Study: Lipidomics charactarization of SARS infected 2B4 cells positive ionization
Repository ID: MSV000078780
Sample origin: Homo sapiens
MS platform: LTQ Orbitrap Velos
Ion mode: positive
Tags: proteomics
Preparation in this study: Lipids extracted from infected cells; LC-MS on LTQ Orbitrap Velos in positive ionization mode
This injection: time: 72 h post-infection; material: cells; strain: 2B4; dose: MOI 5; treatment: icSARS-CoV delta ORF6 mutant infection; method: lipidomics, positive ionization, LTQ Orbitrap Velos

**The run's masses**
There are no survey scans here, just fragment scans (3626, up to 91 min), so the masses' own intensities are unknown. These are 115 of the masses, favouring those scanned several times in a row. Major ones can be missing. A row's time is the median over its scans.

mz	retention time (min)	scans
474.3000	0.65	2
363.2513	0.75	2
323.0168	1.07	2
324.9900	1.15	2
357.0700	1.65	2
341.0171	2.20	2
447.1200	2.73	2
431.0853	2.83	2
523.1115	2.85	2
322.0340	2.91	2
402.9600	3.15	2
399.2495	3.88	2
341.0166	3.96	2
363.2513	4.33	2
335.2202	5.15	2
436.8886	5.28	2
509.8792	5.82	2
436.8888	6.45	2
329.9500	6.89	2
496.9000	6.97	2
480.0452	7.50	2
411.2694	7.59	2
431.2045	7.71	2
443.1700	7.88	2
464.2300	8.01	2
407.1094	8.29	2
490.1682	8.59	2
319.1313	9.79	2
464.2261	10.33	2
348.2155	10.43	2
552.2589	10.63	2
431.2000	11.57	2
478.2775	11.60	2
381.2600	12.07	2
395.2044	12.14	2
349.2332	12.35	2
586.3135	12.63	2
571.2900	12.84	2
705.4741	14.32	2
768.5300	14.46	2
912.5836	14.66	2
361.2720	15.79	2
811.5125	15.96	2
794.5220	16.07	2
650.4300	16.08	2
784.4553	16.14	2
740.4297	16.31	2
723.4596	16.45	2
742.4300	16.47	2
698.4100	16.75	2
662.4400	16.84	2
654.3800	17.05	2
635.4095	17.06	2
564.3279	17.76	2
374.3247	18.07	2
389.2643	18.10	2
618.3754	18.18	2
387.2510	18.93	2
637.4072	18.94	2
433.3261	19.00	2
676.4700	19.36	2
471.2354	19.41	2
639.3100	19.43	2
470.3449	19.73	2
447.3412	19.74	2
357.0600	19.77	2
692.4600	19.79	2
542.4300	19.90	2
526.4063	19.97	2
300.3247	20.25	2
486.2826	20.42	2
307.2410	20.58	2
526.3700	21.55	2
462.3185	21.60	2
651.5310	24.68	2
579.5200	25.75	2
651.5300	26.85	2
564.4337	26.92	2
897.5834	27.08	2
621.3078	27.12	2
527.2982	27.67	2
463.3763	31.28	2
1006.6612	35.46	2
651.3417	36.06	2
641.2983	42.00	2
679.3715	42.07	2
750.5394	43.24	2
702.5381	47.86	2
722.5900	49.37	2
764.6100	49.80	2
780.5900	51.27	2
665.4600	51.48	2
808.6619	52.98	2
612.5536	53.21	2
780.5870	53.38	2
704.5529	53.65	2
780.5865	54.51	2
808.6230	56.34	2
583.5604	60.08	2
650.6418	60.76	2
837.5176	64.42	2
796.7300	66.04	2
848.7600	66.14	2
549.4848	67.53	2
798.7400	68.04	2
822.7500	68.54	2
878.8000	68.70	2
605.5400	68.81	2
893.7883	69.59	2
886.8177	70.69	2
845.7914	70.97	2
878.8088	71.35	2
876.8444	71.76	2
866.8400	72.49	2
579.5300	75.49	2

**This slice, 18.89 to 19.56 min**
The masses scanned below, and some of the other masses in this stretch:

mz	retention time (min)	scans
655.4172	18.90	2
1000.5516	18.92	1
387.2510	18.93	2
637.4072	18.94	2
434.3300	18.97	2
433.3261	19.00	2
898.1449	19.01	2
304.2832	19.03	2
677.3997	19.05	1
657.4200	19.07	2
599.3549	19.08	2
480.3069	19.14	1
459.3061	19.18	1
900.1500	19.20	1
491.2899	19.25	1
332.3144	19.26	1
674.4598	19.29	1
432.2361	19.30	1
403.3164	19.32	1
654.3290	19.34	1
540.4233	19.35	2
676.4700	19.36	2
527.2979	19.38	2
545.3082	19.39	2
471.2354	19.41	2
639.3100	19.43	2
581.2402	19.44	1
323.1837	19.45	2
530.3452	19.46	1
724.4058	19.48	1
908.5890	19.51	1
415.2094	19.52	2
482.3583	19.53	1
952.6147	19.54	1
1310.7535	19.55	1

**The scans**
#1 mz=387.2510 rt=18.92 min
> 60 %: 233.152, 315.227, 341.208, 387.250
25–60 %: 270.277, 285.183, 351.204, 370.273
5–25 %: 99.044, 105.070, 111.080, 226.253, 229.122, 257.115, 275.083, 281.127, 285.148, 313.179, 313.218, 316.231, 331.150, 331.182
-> Best ion formula, uncertain: C24H35O4+.

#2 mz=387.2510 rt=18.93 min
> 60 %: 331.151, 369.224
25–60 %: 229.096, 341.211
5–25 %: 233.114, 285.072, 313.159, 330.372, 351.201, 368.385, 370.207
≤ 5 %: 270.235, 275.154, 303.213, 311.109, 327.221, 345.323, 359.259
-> Best ion formula, uncertain: C24H35O4+. This scan alone may not settle the call. Much of the strong signal is not assigned to this ion.

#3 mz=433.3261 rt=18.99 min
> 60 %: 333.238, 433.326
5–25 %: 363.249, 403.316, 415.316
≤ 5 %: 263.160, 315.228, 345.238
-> Precursor loses H2O to 415.316, CH2O to 403.316. Formula candidates: C25H46NaO4+, score 0.29. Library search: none.

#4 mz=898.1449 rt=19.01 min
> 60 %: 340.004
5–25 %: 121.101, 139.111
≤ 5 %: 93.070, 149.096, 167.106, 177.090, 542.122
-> Small ions: 139.111 C9H15O+, 121.101 C9H13+. No confident formula. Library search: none.

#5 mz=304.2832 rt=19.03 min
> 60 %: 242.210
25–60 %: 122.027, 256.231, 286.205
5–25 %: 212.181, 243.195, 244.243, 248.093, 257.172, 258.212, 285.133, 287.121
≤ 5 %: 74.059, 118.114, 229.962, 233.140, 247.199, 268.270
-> Best ion formula, uncertain: C17H38NO3+. Much of the strong signal is not assigned to this ion.

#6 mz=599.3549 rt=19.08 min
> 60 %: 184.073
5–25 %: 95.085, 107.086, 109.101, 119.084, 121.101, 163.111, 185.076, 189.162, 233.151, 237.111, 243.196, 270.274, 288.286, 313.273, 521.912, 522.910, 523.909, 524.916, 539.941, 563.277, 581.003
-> Small ions: 163.111 C11H15O+, 121.101 C9H13+, 109.101 C8H13+, 107.086 C8H11+, 95.085 C7H11+. No confident formula. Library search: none.

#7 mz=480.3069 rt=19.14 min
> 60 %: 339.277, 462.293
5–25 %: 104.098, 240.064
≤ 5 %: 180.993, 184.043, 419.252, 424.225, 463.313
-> Tentatively the lipid LPE 18:1 (C23H46NO7P, [M+H]+). This scan alone may not settle the call. Confidence 0.67.

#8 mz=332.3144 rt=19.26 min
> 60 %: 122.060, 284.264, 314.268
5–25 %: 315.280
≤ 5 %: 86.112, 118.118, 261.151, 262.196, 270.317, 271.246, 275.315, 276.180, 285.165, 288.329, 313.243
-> Best ion formula, uncertain: C19H42NO3+. This scan alone may not settle the call.

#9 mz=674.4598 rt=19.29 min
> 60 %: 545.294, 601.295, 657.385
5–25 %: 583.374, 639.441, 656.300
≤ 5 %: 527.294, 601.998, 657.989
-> Best ion formula, uncertain: C39H64NO8+. This scan alone may not settle the call. Much of the strong signal is not assigned to this ion.

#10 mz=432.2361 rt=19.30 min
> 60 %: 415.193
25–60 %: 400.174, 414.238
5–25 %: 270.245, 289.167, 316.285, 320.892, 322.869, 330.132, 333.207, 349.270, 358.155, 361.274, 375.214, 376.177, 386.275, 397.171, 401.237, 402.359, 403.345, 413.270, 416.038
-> Best ion formula, uncertain: C24H34NO6+. This scan alone may not settle the call. Much of the strong signal is not assigned to this ion.

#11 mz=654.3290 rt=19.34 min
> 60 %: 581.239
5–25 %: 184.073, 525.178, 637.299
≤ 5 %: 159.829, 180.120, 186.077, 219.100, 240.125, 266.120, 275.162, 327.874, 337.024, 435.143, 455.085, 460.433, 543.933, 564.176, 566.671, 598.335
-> Best ion formula, uncertain: C33H54NO8P2+. Confidence 0.58.
Structure candidates for C33H50O8P2 [M+NH4]+, most likely first:
  CC(C)(C)c1ccc(OP2(=O)OCC3(CO2)COP(=O)(Oc2ccc(C(C)(C)C)cc2C(C)(C)C)OC3)c(C(C)(C)C)c1 (0.33)
  not listed (0.67)
Peak formulas, by exact mass:
  581.239 C29H43O8P2+ (loss of C4H11N)
  525.178 C25H35O8P2+
  219.100 C13H15O3+
  184.073 C5H15NO4P+

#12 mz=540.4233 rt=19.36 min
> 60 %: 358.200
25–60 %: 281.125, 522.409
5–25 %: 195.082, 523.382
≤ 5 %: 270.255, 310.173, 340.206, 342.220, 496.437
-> Best ion formula, uncertain: C31H58NO6+. This scan alone may not settle the call.

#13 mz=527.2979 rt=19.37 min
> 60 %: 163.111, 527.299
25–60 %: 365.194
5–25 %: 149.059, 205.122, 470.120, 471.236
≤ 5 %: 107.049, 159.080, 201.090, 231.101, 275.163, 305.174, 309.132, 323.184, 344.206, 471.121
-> Likely formula C31H42O7 ([M+H]+, ion C31H43O7+). Confidence 0.86.
Structure candidates, most likely first:
  CC(C)(C)c1cc(CCC(=O)OCC2(COC(=O)CCc3ccc(O)c(C(C)(C)C)c3)COC2)ccc1O as [M+H]+ (in silico) (0.17)
  CC(C)(C)c1cc(CCC(=O)OCC(CO)(CO)COC(=O)CCc2ccc(O)c(C(C)(C)C)c2)ccc1O as [M+H-H2O]+ (0.10)
  not listed (0.73)
Peak formulas, by exact mass:
  527.299 C31H43O7+ precursor
  471.236 C27H35O7+ (loss of C4H8)
  365.194 C20H29O6+
  305.174 C18H25O4+
  205.122 C13H17O2+
  163.111 C11H15O+
  159.080 C11H11O+
  149.059 C9H9O2+

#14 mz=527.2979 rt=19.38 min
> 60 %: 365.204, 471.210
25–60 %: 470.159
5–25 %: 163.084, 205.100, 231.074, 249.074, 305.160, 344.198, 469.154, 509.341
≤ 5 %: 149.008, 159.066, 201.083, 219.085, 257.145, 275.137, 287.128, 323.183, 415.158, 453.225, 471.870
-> Best ion formula, uncertain: C31H43O7+. This scan alone may not settle the call. Much of the strong signal is not assigned to this ion.

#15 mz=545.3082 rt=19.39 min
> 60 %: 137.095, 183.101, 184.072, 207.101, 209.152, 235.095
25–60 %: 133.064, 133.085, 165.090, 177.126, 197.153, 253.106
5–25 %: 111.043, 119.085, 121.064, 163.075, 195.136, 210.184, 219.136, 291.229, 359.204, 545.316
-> Small ions: 137.095 C9H13O+, 133.085 C6H13O3+, 121.064 C8H9O+, 119.085 C9H11+, 111.043 C6H7O2+. No confident formula. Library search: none.

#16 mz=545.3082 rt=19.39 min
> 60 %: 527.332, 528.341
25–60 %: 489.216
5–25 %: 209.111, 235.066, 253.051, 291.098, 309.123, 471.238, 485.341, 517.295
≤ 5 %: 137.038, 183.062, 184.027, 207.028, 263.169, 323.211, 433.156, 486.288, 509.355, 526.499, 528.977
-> Best ion formula, uncertain: C31H45O8+. Another ion of the same compound would help confirm this. Much of the strong signal is not assigned to this ion.

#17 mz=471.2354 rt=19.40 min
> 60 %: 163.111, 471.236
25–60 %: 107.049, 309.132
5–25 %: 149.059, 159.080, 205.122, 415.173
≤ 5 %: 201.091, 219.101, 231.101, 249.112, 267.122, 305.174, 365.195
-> Composition C27H35O7+; not identified further. Confidence 0.97.
Peak formulas, by exact mass:
  471.236 C27H35O7+ precursor
  415.173 C23H27O7+ (loss of C4H8)
  309.132 C16H21O6+
  249.112 C14H17O4+
  205.122 C13H17O2+
  163.111 C11H15O+
  159.080 C11H11O+
  149.059 C9H9O2+
  107.049 C7H7O+

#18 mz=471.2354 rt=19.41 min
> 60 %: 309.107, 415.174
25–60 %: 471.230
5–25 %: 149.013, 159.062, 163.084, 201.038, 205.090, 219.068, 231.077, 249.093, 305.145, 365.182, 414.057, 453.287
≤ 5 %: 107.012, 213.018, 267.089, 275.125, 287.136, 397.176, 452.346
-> Composition C27H35O7+; not identified further. This scan alone may not settle the call.

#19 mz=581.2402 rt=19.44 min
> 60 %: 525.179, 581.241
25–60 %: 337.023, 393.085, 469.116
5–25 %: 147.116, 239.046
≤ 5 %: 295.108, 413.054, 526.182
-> Precursor loses C4H8 to 525.179. Small ions: 147.116 C11H15+. Formula candidates: C30H37N4O6S+, score 0.09. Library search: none.

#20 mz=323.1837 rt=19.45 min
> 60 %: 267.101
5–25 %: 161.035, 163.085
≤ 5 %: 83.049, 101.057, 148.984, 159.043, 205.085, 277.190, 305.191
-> Best ion formula, uncertain: C18H27O5+. This scan alone may not settle the call. Much of the strong signal is not assigned to this ion.

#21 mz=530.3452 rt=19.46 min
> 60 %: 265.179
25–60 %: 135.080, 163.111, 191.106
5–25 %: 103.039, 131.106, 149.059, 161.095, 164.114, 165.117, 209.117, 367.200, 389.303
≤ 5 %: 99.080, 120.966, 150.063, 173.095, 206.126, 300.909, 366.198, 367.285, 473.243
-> Formula candidates: C31H48NO6+, score 0.78. If C31H48NO6+: assigned ions: 389.303 C25H41O3+, 265.179 C16H25O3+, 209.117 C12H17O3+, 191.106 C12H15O2+, 173.095 C12H13O+, 163.111 C11H15O+, 161.095 C11H13O+, 149.059 C9H9O2+, 135.080 C9H11O+, 131.106 C7H15O2+, 103.039 C4H7O3+, 99.080 C6H11O+. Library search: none.

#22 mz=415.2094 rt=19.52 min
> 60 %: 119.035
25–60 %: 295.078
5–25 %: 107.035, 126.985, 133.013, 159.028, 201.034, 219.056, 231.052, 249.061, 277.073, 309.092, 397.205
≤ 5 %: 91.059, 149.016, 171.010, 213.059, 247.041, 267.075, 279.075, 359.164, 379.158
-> Composition C24H31O6+; not identified further. This scan alone may not settle the call.

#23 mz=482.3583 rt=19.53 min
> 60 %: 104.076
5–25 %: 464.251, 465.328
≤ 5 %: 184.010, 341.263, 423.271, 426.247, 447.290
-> Composition C24H53NO6P+; not identified further. This scan alone may not settle the call.

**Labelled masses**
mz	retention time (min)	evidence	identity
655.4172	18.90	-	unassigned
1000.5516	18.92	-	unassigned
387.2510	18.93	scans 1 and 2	tentatively C24H35O4+
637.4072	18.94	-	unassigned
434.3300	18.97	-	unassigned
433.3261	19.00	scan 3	unassigned
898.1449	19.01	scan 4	unassigned
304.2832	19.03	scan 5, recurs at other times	tentatively C17H38NO3+ (the spectrum may be mixed) (perhaps background, or a peak's tail)
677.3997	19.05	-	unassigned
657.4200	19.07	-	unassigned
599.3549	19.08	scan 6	unassigned
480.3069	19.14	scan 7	tentatively LPE 18:1, C23H46NO7P [M+H]+
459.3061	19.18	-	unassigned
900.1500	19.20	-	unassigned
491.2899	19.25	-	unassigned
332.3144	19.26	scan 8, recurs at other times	tentatively C19H42NO3+ (perhaps background, or a peak's tail)
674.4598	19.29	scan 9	tentatively C39H64NO8+ (the spectrum may be mixed)
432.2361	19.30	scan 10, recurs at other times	tentatively C24H34NO6+ (the spectrum may be mixed) (perhaps background, or a peak's tail)
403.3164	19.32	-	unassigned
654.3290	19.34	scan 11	tentatively C33H54NO8P2+
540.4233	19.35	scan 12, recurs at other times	tentatively C31H58NO6+ (perhaps background, or a peak's tail)
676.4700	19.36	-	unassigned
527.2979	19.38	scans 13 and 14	probably C31H42O7 [M+H]+
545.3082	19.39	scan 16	tentatively C31H45O8+ (the spectrum may be mixed)
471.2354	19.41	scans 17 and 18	C27H35O7+
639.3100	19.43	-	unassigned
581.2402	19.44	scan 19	unassigned
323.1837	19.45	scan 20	tentatively C18H27O5+ (the spectrum may be mixed)
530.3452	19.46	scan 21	unassigned
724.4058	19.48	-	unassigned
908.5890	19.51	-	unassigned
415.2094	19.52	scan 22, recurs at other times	probably C24H31O6+ (perhaps background, or a peak's tail)
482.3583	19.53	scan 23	probably C24H53NO6P+
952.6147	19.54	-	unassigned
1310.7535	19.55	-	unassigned